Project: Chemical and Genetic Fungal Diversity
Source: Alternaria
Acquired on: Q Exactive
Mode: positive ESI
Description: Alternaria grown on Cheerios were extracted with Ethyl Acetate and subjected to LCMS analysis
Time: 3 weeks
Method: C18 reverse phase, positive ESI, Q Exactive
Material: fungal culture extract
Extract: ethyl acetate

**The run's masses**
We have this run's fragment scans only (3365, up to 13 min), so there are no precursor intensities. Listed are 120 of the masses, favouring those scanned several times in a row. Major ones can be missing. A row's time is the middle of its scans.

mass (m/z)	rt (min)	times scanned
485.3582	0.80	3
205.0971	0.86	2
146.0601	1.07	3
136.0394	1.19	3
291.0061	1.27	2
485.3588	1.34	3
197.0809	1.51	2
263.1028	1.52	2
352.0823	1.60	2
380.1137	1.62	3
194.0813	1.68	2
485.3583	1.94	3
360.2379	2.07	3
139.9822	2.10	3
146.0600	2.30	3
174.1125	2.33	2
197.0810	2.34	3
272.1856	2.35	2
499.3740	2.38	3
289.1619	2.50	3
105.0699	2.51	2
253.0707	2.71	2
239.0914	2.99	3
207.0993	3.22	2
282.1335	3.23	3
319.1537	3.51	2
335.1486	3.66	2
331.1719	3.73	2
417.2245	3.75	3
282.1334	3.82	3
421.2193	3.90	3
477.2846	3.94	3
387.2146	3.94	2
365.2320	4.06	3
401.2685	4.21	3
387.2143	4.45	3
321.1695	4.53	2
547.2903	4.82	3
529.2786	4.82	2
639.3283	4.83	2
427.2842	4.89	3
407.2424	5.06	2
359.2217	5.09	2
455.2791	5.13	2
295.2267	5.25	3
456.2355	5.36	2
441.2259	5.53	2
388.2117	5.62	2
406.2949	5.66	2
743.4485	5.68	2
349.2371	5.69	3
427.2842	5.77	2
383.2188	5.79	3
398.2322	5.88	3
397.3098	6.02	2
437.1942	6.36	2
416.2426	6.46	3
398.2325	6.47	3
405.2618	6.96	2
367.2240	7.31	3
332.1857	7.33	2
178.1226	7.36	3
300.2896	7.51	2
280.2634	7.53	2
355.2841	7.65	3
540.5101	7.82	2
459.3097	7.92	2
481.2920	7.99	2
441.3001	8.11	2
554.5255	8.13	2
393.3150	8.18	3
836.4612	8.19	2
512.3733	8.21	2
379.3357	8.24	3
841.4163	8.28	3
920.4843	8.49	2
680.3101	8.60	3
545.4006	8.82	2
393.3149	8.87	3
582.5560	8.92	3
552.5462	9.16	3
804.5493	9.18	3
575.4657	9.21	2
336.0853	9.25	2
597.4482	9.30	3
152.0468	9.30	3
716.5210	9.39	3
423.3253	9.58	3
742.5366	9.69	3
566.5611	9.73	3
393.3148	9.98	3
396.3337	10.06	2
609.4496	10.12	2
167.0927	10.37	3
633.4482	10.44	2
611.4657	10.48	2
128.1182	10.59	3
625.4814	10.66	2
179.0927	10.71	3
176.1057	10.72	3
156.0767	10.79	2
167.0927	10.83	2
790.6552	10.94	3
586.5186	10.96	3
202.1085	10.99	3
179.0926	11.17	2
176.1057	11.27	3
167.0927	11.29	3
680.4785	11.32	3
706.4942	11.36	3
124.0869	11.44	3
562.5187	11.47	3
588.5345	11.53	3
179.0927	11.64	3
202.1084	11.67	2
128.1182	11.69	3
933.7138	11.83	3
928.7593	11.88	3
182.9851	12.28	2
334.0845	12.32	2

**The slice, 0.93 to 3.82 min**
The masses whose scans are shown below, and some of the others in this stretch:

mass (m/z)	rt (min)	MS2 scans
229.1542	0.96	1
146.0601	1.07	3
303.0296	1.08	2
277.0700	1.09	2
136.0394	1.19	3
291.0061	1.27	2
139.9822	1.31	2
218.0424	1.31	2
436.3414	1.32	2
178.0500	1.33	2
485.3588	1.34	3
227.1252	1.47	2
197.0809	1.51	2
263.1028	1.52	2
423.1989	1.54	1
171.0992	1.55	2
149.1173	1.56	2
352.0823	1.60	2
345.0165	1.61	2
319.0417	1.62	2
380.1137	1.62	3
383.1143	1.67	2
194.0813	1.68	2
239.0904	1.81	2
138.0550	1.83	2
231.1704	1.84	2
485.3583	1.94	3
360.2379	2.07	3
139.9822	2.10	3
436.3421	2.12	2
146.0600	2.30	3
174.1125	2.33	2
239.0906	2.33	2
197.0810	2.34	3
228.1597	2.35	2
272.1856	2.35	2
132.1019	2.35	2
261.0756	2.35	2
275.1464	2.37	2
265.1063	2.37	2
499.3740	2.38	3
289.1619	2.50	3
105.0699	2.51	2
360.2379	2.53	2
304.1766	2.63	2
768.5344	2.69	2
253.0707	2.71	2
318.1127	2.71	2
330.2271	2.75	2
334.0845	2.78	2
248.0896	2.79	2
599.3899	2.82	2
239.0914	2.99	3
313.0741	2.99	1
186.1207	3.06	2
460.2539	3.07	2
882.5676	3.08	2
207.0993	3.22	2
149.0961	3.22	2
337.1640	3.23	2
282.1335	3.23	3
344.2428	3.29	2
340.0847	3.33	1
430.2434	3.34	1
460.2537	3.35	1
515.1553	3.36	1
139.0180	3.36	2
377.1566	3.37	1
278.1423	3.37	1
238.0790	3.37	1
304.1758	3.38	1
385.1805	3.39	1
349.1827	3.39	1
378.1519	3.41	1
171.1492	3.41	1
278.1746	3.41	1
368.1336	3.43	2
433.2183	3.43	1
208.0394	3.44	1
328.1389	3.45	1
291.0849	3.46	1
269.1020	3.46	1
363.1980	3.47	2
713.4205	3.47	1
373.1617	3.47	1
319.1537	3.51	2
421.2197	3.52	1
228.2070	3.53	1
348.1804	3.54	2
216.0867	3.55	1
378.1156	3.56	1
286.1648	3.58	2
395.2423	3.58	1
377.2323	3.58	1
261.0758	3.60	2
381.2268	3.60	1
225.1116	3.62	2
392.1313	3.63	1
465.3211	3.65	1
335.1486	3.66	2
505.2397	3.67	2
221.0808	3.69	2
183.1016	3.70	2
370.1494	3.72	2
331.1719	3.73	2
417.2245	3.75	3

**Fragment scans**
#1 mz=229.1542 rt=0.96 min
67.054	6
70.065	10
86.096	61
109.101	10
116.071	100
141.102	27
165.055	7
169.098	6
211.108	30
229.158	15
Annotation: Ion C11H21N2O3+, likely [M+H]+ of C11H20N2O3; structure open. Estimated probability 0.93. Likely class: Carboxylic acids and derivatives.
Peaks:
67.054 C5H7+ (C6H14N2O3 lost)
70.065 C4H8N+ (C7H13NO3 lost)
86.096 C5H12N+ (C6H9NO3 lost)
109.101 C8H13+ (C3H8N2O3 lost)
116.071 C5H10NO2+ (C6H11NO lost)
141.102 C7H13N2O+ (C4H8O2 lost)
169.098 C8H13N2O2+ (C3H8O lost)

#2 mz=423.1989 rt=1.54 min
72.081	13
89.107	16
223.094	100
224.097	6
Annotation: Tentative composition C20H32NaO8+. This ion alone may not settle the call. Estimated probability 0.66.
Peaks:
223.094 C10H16NaO4+

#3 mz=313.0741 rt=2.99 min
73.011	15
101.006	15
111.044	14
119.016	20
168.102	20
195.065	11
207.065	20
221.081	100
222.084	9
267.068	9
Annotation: Ion C14H17O6S+, likely [M+H]+ of C14H16O6S; structure open. Estimated probability 0.92. Likely class: Benzopyrans.
Peaks:
73.011 C3H5S+
101.006 C4H5OS+
111.044 C6H7O2+
119.016 C4H7O2S+ (C10H10O4 lost)
195.065 C10H11O4+ (C4H6O2S lost)
207.065 C11H11O4+ (C3H6O2S lost)
221.081 C12H13O4+ (C2H4O2S lost)
267.068 C13H15O4S+ (CH2O2 lost)

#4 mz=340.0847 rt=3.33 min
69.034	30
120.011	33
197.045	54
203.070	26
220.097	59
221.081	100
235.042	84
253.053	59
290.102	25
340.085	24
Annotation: Ion C15H18NO6S+, likely [M+H]+ of C15H17NO6S; structure open. Estimated probability 0.76.
Peaks:
69.034 C4H5O+
120.011 C3H6NO2S+
197.045 C9H9O5+ (C6H9NOS lost)
203.070 C12H11O3+ (C3H7NO3S lost)
220.097 C12H14NO3+ (C3H4O3S lost)
221.081 C12H13O4+ (C3H5NO2S lost)
235.042 C12H11O3S+ (C3H7NO3 lost)
253.053 C12H13O4S+ (C3H5NO2 lost)
290.102 C15H16NO5+ (H2OS lost)
340.085 C15H18NO6S+ (precursor)

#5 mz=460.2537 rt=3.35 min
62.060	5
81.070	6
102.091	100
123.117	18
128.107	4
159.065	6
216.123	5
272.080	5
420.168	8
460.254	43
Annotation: Ion C22H38NO9+, likely [M+H]+ of C22H37NO9; structure open. A better scan would help confirm this. Estimated probability 0.74.
Peaks:
62.060 C2H8NO+
81.070 C6H9+
102.091 C5H12NO+
123.117 C9H15+
128.107 C7H14NO+
159.065 C7H11O4+
216.123 C10H18NO4+
460.254 C22H38NO9+ (precursor)
Possible structures for C22H37NO9 [M+H]+ (probability):
COC(=O)CCC(=O)OCCOC(=O)CCC(=O)OCCN1C(C)(C)CC(O)CC1(C)C (in silico): 0.13
none of these: 0.87

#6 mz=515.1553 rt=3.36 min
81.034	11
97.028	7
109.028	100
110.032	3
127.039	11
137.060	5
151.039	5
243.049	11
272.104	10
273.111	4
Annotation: Fragments with one fitting formula: 137.060 C8H9O2+, 127.039 C6H7O3+, 109.028 C6H5O2+, 97.028 C5H5O2+, 81.034 C5H5O+. No formula scored well. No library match.

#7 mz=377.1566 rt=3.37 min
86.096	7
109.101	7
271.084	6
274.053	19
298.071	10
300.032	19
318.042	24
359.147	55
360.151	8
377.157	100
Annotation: Neutral losses: H2O to 359.147. Fragments with one fitting formula: 109.101 C8H13+, 86.096 C5H12N+. No formula scored well. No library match.

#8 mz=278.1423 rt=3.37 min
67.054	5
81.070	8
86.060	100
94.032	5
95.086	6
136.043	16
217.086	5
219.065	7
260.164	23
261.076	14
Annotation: Fragments with one fitting formula: 95.086 C7H11+, 86.060 C4H8NO+, 81.070 C6H9+. Ranked ion formulas (unconfirmed): C12H24NO4S+ 0.10. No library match.

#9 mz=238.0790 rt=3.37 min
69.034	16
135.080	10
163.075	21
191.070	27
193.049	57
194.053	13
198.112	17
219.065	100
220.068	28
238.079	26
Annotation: [M+H]+ of C12H12O5; best candidate, uncertain: Radicinin, CC=Cc1cc2c(c(=O)o1)C(=O)C(O)C(C)O2. What was isolated is the M+1 isotope of that ion. Estimated probability 0.59.

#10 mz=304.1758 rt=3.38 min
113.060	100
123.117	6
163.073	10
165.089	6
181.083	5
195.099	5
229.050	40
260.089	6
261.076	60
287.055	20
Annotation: Ion C14H26NO6+, likely [M+NH4]+ of C14H22O6; structure open. Some main peaks are unassigned, so the spectrum may be mixed.

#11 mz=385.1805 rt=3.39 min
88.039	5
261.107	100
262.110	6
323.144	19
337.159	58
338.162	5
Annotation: Tentative composition C13H26N6NaO6+. Estimated probability 0.67.
Peaks:
88.039 C3H6NO2+
261.107 C8H15N5O5+•
323.144 C11H20N6NaO4+ (C2H6O2 lost)
337.159 C12H22N6NaO4+ (CH4O2 lost)
Possible structures for C13H26N6O6 [M+Na]+ (probability):
COCN(COC)c1nc(N(CO)CO)nc(N(COC)COC)n1: 0.32
COCN(CO)c1nc(N(CO)COC)nc(N(COC)COC)n1: 0.12
none of these: 0.56

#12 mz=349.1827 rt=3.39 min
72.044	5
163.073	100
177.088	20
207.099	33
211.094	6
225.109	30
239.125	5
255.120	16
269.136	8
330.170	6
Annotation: Tentatively COCN(CO)c1nc(N(CO)CO)nc(N(COC)COC)n1 or a related isomer (C12H24N6O6, [M+H]+). Estimated probability 0.52. Likely class: Organonitrogen compounds.
Peaks:
72.044 C3H6NO+
163.073 C6H7N6+
177.088 C7H9N6+
239.125 C9H15N6O2+
255.120 C9H15N6O3+
269.136 C10H17N6O3+

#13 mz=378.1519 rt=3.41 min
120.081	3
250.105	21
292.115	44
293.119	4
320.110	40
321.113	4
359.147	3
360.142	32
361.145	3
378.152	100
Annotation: Ion C17H25NNaO7+, likely [M+Na]+ of C17H25NO7; structure open. Estimated probability 0.85.
Peaks:
120.081 C8H10N+
250.105 C11H17NNaO4+ (C6H8O3 lost)
292.115 C13H19NNaO5+ (C4H6O2 lost)
320.110 C14H19NNaO6+ (C3H6O lost)
360.142 C17H23NNaO6+ (H2O lost)
378.152 C17H25NNaO7+ (precursor)

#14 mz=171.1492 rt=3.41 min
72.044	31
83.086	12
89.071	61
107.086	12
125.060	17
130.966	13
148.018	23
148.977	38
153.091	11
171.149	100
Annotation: Ion C9H19N2O+, likely [M+H]+ of C9H18N2O; structure open.

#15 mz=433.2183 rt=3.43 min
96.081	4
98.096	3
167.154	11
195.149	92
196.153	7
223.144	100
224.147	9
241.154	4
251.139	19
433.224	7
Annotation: Fragments with one fitting formula: 167.154 C10H19N2+. Ranked ion formulas (unconfirmed): C20H37N2O4S2+ 0.18. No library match.

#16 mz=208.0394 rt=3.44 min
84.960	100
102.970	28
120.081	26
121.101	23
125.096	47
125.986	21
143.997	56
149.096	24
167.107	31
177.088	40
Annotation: No formula scored well. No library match.

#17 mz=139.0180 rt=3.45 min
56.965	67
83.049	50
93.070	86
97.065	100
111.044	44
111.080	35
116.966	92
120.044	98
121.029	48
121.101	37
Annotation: No formula scored well. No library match.

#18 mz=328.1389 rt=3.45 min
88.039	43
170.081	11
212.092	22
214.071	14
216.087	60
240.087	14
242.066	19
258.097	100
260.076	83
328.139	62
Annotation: Ion C15H22NO7+, likely [M+H]+ of C15H21NO7; structure open. Estimated probability 0.94.
Peaks:
88.039 C3H6NO2+
170.081 C8H12NO3+ (C7H10O4 lost)
212.092 C10H14NO4+ (C5H8O3 lost)
214.071 C9H12NO5+ (C6H10O2 lost)
216.087 C9H14NO5+ (C6H8O2 lost)
240.087 C11H14NO5+ (C4H8O2 lost)
242.066 C10H12NO6+ (C5H10O lost)
258.097 C11H16NO6+ (C4H6O lost)
260.076 C10H14NO7+ (C5H8 lost)
328.139 C15H22NO7+ (precursor)

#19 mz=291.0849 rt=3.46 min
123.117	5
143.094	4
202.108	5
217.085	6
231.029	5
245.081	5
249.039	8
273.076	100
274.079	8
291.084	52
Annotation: Ion formula C13H16NaO6+; adduct and structure open. This ion alone may not settle the call.

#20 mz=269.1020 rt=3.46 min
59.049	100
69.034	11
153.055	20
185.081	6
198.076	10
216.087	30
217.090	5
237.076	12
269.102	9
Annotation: Ion C13H17O6+, likely [M+H]+ of C13H16O6; structure open. Estimated probability 0.88.
Peaks:
59.049 C3H7O+
69.034 C4H5O+
153.055 C8H9O3+ (C5H8O3 lost)
185.081 C9H13O4+ (C4H4O2 lost)
237.076 C12H13O5+ (CH4O lost)
269.102 C13H17O6+ (precursor)

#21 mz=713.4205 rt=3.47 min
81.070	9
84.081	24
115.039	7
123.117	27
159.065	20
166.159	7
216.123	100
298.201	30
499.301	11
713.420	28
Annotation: Tentative composition C36H61N2O12+. Estimated probability 0.67.
Peaks:
81.070 C6H9+
84.081 C5H10N+
115.039 C5H7O3+
123.117 C9H15+
159.065 C7H11O4+
166.159 C11H20N+
216.123 C10H18NO4+
298.201 C16H28NO4+
499.301 C25H43N2O8+
713.420 C36H61N2O12+ (precursor)

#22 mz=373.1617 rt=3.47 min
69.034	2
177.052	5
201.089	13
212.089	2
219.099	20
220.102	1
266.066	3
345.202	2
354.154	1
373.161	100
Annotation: Ion C19H26NaO6+, likely [M+Na]+ of C19H26O6; structure open. A better scan would help confirm this. Estimated probability 0.87.
Peaks:
69.034 C4H5O+
177.052 C8H10NaO3+ (C11H16O3 lost)
201.089 C11H14NaO2+ (C8H12O4 lost)
219.099 C11H16NaO3+ (C8H10O3 lost)
373.161 C19H26NaO6+ (precursor)

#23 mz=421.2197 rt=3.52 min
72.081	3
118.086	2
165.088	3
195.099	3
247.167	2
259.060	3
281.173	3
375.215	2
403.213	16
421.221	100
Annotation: Ion formula C21H34NaO7+; adduct and structure open. A better scan would help confirm this.

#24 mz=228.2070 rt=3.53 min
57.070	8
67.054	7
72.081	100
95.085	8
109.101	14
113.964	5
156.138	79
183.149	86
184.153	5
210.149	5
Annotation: Ion formula C12H26N3O+; adduct and structure open. Estimated probability 0.92.
Peaks:
57.070 C4H9+ (C8H17N3O lost)
67.054 C5H7+ (C7H19N3O lost)
72.081 C4H10N+ (C8H16N2O lost)
95.085 C7H11+ (C5H15N3O lost)
109.101 C8H13+ (C4H13N3O lost)
156.138 C9H18NO+ (C3H8N2 lost)
183.149 C10H19N2O+ (C2H7N lost)

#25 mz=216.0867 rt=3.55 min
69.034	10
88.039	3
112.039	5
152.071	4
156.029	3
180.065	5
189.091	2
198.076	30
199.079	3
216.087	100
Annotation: Ion formula C9H14NO5+; adduct and structure open. Estimated probability 1.00.
Peaks:
69.034 C4H5O+ (C5H9NO4 lost)
88.039 C3H6NO2+ (C6H8O3 lost)
112.039 C5H6NO2+ (C4H8O3 lost)
152.071 C8H10NO2+ (CH2O2 + H2O lost)
156.029 C6H6NO4+ (C3H8O lost)
180.065 C9H10NO3+ (2 H2O lost)
198.076 C9H12NO4+ (H2O lost)
216.087 C9H14NO5+ (precursor)

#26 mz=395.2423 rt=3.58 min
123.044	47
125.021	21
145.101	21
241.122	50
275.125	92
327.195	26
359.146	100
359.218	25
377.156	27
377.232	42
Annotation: Ion C22H35O6+, likely [M+H]+ of C22H34O6; structure open.

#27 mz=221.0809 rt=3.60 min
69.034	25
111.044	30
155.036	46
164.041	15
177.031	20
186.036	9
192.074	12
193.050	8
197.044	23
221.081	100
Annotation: Ion formula C12H13O4+; adduct and structure open. A better scan would help confirm this.

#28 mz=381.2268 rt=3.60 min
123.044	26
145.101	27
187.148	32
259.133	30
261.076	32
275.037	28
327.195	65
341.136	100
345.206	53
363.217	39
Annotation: Ion C21H33O6+, likely [M+H]+ of C21H32O6; structure open. Estimated probability 0.94.
Peaks:
123.044 C7H7O2+
145.101 C11H13+
187.148 C14H19+ (C7H14O6 lost)
327.195 C21H27O3+ (3 H2O lost)
345.206 C21H29O4+ (2 H2O lost)
363.217 C21H31O5+ (H2O lost)

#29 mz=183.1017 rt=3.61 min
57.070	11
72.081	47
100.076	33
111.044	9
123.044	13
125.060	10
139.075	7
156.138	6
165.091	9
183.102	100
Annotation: Ion formula C10H15O3+; adduct and structure open.

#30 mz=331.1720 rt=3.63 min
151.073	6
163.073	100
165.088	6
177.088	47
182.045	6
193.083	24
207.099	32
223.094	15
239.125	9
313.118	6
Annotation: Tentative composition C12H23N6O5+. A better scan would help confirm this. Estimated probability 0.76.
Peaks:
163.073 C6H7N6+
165.088 C6H9N6+ (C6H14O5 lost)
177.088 C7H9N6+
182.045 C8H8NO4+ (C4H15N5O lost)
239.125 C9H15N6O2+ (C3H8O3 lost)
Possible structures (probability):
COCN(COC)c1nc(NC=O)nc(N(COC)COC)n1 as [M+H]+: 0.06
COCN(CO)c1nc(N(CO)COC)nc(N(CO)COC)n1 as [M+H-H2O]+: 0.04
COCN(CO)c1nc(N(CO)CO)nc(N(COC)COC)n1 as [M+H-H2O]+: 0.03
none of these: 0.87

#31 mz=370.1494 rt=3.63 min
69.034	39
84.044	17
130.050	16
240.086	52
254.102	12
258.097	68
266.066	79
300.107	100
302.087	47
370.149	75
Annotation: Ion C17H24NO8+, likely [M+H]+ of C17H23NO8; structure open. Estimated probability 0.79.
Peaks:
69.034 C4H5O+
84.044 C4H6NO+
130.050 C5H8NO3+
240.086 C11H14NO5+ (C6H10O3 lost)
254.102 C12H16NO5+ (C5H8O3 lost)
258.097 C11H16NO6+ (C6H8O2 lost)
266.066 C12H12NO6+ (C5H12O2 lost)
300.107 C13H18NO7+ (C4H6O lost)
302.087 C12H16NO8+ (C5H8 lost)
370.149 C17H24NO8+ (precursor)

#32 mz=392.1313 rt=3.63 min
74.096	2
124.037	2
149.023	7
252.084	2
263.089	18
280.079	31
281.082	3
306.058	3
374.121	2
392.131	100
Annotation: Tentative composition C17H23NNaO8+. Estimated probability 0.51.
Peaks:
74.096 C4H12N+
124.037 C4H7NNaO2+
149.023 C8H5O3+
252.084 C10H15NNaO5+ (C7H8O3 lost)
263.089 C12H16NaO5+ (C5H7NO3 lost)
280.079 C11H15NNaO6+ (C6H8O2 lost)
306.058 C12H13NNaO7+ (C5H10O lost)
374.121 C17H21NNaO7+ (H2O lost)
392.131 C17H23NNaO8+ (precursor)

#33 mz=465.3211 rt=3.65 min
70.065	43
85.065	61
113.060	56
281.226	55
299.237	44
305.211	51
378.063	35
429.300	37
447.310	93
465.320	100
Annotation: Neutral losses: H2O to 447.310, 2 H2O to 429.300. Fragments with one fitting formula: 113.060 C6H9O2+, 85.065 C5H9O+, 70.065 C4H8N+. Often a marker: 70.065 (proline immonium); isomers are possible. No formula scored well. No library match.

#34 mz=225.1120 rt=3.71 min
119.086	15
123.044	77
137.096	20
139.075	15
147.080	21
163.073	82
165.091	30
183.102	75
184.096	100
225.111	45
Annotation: Ion formula C12H17O4+; adduct and structure open. A better scan would help confirm this. Estimated probability 0.97.
Peaks:
119.086 C9H11+ (C3H6O4 lost)
123.044 C7H7O2+ (C5H10O2 lost)
137.096 C9H13O+ (C3H4O3 lost)
139.075 C8H11O2+ (C4H6O2 lost)
147.080 C10H11O+ (C2H6O3 lost)
165.091 C10H13O2+ (C2H4O2 lost)
183.102 C10H15O3+ (C2H2O lost)
225.111 C12H17O4+ (precursor)

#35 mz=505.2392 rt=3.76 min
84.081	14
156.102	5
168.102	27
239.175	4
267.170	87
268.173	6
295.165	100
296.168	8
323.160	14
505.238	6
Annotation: Ranked ion formulas (unconfirmed): C22H37N2O11+ 0.55; C23H41N2O6S2+ 0.44. Under C22H37N2O11+: fragment formulas: 323.160 C16H23N2O5+, 295.165 C15H23N2O4+, 267.170 C14H23N2O3+, 168.102 C9H14NO2+, 156.102 C8H14NO2+, 84.081 C5H10N+. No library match.

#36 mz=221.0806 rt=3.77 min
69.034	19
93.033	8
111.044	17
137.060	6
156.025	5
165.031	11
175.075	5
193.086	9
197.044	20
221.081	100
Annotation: Ion formula C12H13O4+; adduct and structure open. Estimated probability 1.00.
Peaks:
69.034 C4H5O+ (C8H8O3 lost)
93.033 C6H5O+ (C6H8O3 lost)
111.044 C6H7O2+ (C6H6O2 lost)
137.060 C8H9O2+ (C4H4O2 lost)
175.075 C11H11O2+ (CH2O2 lost)
193.086 C11H13O3+ (CO lost)
221.081 C12H13O4+ (precursor)

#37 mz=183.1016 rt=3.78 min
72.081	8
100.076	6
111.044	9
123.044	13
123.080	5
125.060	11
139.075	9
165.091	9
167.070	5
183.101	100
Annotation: Ion C10H15O3+, likely [M+H]+ of C10H14O3; structure open. Estimated probability 0.85.
Peaks:
111.044 C6H7O2+ (C4H8O lost)
123.044 C7H7O2+ (C3H8O lost)
123.080 C8H11O+ (C2H4O2 lost)
125.060 C7H9O2+ (C3H6O lost)
139.075 C8H11O2+ (C2H4O lost)
165.091 C10H13O2+ (H2O lost)
167.070 C9H11O3+ (CH4 lost)
183.101 C10H15O3+ (precursor)

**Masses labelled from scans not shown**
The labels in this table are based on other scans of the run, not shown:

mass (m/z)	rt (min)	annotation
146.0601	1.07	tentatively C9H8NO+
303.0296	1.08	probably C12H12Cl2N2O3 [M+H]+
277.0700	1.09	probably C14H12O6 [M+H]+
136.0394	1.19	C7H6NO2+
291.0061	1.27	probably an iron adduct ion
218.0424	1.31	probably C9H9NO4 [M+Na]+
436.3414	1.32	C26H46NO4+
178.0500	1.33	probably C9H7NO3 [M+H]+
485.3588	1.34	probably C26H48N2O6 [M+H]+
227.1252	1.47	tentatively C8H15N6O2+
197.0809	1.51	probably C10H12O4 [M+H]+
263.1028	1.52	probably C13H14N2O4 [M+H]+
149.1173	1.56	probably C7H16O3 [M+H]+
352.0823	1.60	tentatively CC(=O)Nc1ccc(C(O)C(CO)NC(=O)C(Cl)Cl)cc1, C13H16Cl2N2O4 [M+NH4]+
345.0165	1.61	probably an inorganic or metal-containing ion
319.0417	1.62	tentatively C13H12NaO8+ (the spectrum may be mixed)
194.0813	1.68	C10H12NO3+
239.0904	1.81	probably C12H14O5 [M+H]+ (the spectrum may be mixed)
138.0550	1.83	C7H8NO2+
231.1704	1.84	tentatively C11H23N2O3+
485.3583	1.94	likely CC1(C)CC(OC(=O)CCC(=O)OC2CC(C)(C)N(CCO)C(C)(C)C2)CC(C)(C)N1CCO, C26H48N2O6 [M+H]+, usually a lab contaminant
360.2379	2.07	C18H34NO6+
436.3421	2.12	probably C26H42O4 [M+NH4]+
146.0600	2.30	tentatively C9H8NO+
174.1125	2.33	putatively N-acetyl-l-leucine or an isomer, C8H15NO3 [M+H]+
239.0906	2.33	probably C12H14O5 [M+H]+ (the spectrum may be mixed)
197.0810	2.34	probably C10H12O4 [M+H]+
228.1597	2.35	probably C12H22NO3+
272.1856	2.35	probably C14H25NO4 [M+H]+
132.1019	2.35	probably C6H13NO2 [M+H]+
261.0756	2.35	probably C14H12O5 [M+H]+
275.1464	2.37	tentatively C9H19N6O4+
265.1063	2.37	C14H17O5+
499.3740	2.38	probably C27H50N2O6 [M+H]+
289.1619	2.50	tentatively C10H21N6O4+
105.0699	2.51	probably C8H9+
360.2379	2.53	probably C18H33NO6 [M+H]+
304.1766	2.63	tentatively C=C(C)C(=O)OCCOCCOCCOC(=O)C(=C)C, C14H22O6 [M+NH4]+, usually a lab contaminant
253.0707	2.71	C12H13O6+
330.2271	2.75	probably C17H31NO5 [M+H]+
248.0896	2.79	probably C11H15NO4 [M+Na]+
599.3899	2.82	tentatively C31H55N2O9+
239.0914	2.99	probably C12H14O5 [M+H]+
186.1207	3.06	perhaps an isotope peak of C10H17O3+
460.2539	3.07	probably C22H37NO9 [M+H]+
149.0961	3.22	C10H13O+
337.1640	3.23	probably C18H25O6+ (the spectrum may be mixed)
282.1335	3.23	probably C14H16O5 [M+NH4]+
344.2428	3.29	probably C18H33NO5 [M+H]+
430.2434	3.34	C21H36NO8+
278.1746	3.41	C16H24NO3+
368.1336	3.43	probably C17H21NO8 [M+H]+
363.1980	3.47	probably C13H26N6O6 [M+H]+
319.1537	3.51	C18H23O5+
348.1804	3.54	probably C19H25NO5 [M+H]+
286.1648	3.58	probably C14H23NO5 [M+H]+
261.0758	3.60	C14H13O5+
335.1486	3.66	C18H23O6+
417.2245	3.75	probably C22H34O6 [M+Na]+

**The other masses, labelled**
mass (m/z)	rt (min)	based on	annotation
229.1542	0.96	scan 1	probably C11H20N2O3 [M+H]+
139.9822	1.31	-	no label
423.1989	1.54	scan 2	tentatively C20H32NaO8+
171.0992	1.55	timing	probably [M+Na]+ of the molecule that gives 149.1173 (C7H16O3)
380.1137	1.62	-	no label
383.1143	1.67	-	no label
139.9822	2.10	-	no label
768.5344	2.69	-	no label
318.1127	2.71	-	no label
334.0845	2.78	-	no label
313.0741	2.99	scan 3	probably C14H16O6S [M+H]+
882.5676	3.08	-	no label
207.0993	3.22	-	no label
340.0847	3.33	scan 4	probably C15H17NO6S [M+H]+
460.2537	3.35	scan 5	probably C22H37NO9 [M+H]+
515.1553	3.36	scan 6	no label
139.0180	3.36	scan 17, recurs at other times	no label (perhaps background, or a peak's tail)
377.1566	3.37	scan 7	no label
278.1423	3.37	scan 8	no label
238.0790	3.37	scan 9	perhaps an isotope peak of C12H13O5+
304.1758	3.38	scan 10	probably C14H22O6 [M+NH4]+ (the spectrum may be mixed)
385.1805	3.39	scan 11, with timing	probably [M+Na]+ of the molecule that gives 363.1980 (C13H26N6O6)
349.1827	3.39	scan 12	tentatively COCN(CO)c1nc(N(CO)CO)nc(N(COC)COC)n1 or an isomer, C12H24N6O6 [M+H]+, usually a lab contaminant
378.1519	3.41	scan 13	probably C17H25NO7 [M+Na]+
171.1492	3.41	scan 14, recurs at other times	probably C9H18N2O [M+H]+ (perhaps background, or a peak's tail)
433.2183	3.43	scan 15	no label
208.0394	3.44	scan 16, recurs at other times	no label (perhaps background, or a peak's tail)
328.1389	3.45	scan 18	probably C15H21NO7 [M+H]+
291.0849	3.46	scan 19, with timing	probably [M+Na]+ of the molecule that gives 269.1020 (C13H16O6)
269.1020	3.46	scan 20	probably C13H16O6 [M+H]+
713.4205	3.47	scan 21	tentatively C36H61N2O12+
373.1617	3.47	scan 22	probably C19H26O6 [M+Na]+
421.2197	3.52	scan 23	probably C21H34NaO7+
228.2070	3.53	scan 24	C12H26N3O+
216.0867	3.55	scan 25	C9H14NO5+
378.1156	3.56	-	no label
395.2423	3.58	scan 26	probably C22H34O6 [M+H]+
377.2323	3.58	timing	probably [M+H-H2O]+ of the molecule that gives 395.2423 (C22H34O6)
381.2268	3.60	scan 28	probably C21H32O6 [M+H]+
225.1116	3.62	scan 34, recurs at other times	probably C12H17O4+ (perhaps background, or a peak's tail)
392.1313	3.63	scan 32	tentatively C17H23NNaO8+
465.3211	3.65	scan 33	no label
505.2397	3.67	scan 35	no label
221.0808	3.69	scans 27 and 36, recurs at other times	probably C12H13O4+ (perhaps background, or a peak's tail)
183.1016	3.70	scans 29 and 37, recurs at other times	probably C10H14O3 [M+H]+ (perhaps background, or a peak's tail)
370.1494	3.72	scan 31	probably C17H23NO8 [M+H]+
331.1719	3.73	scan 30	tentatively C12H23N6O5+

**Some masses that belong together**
- At 1.56 min, 2 masses probably come from one molecule, C7H16O3: 149.1173 [M+H]+ and 171.0992 [M+Na]+.
- At 3.46 min, 2 masses probably come from one molecule, C13H16O6: 269.1020 [M+H]+ and 291.0849 [M+Na]+.
- At 3.47 min, 2 masses probably come from one molecule, C13H26N6O6: 363.1980 [M+H]+ and 385.1805 [M+Na]+.
- At 3.58 min, 2 masses probably come from one molecule, C22H34O6: 395.2423 [M+H]+ and 377.2323 [M+H-H2O]+.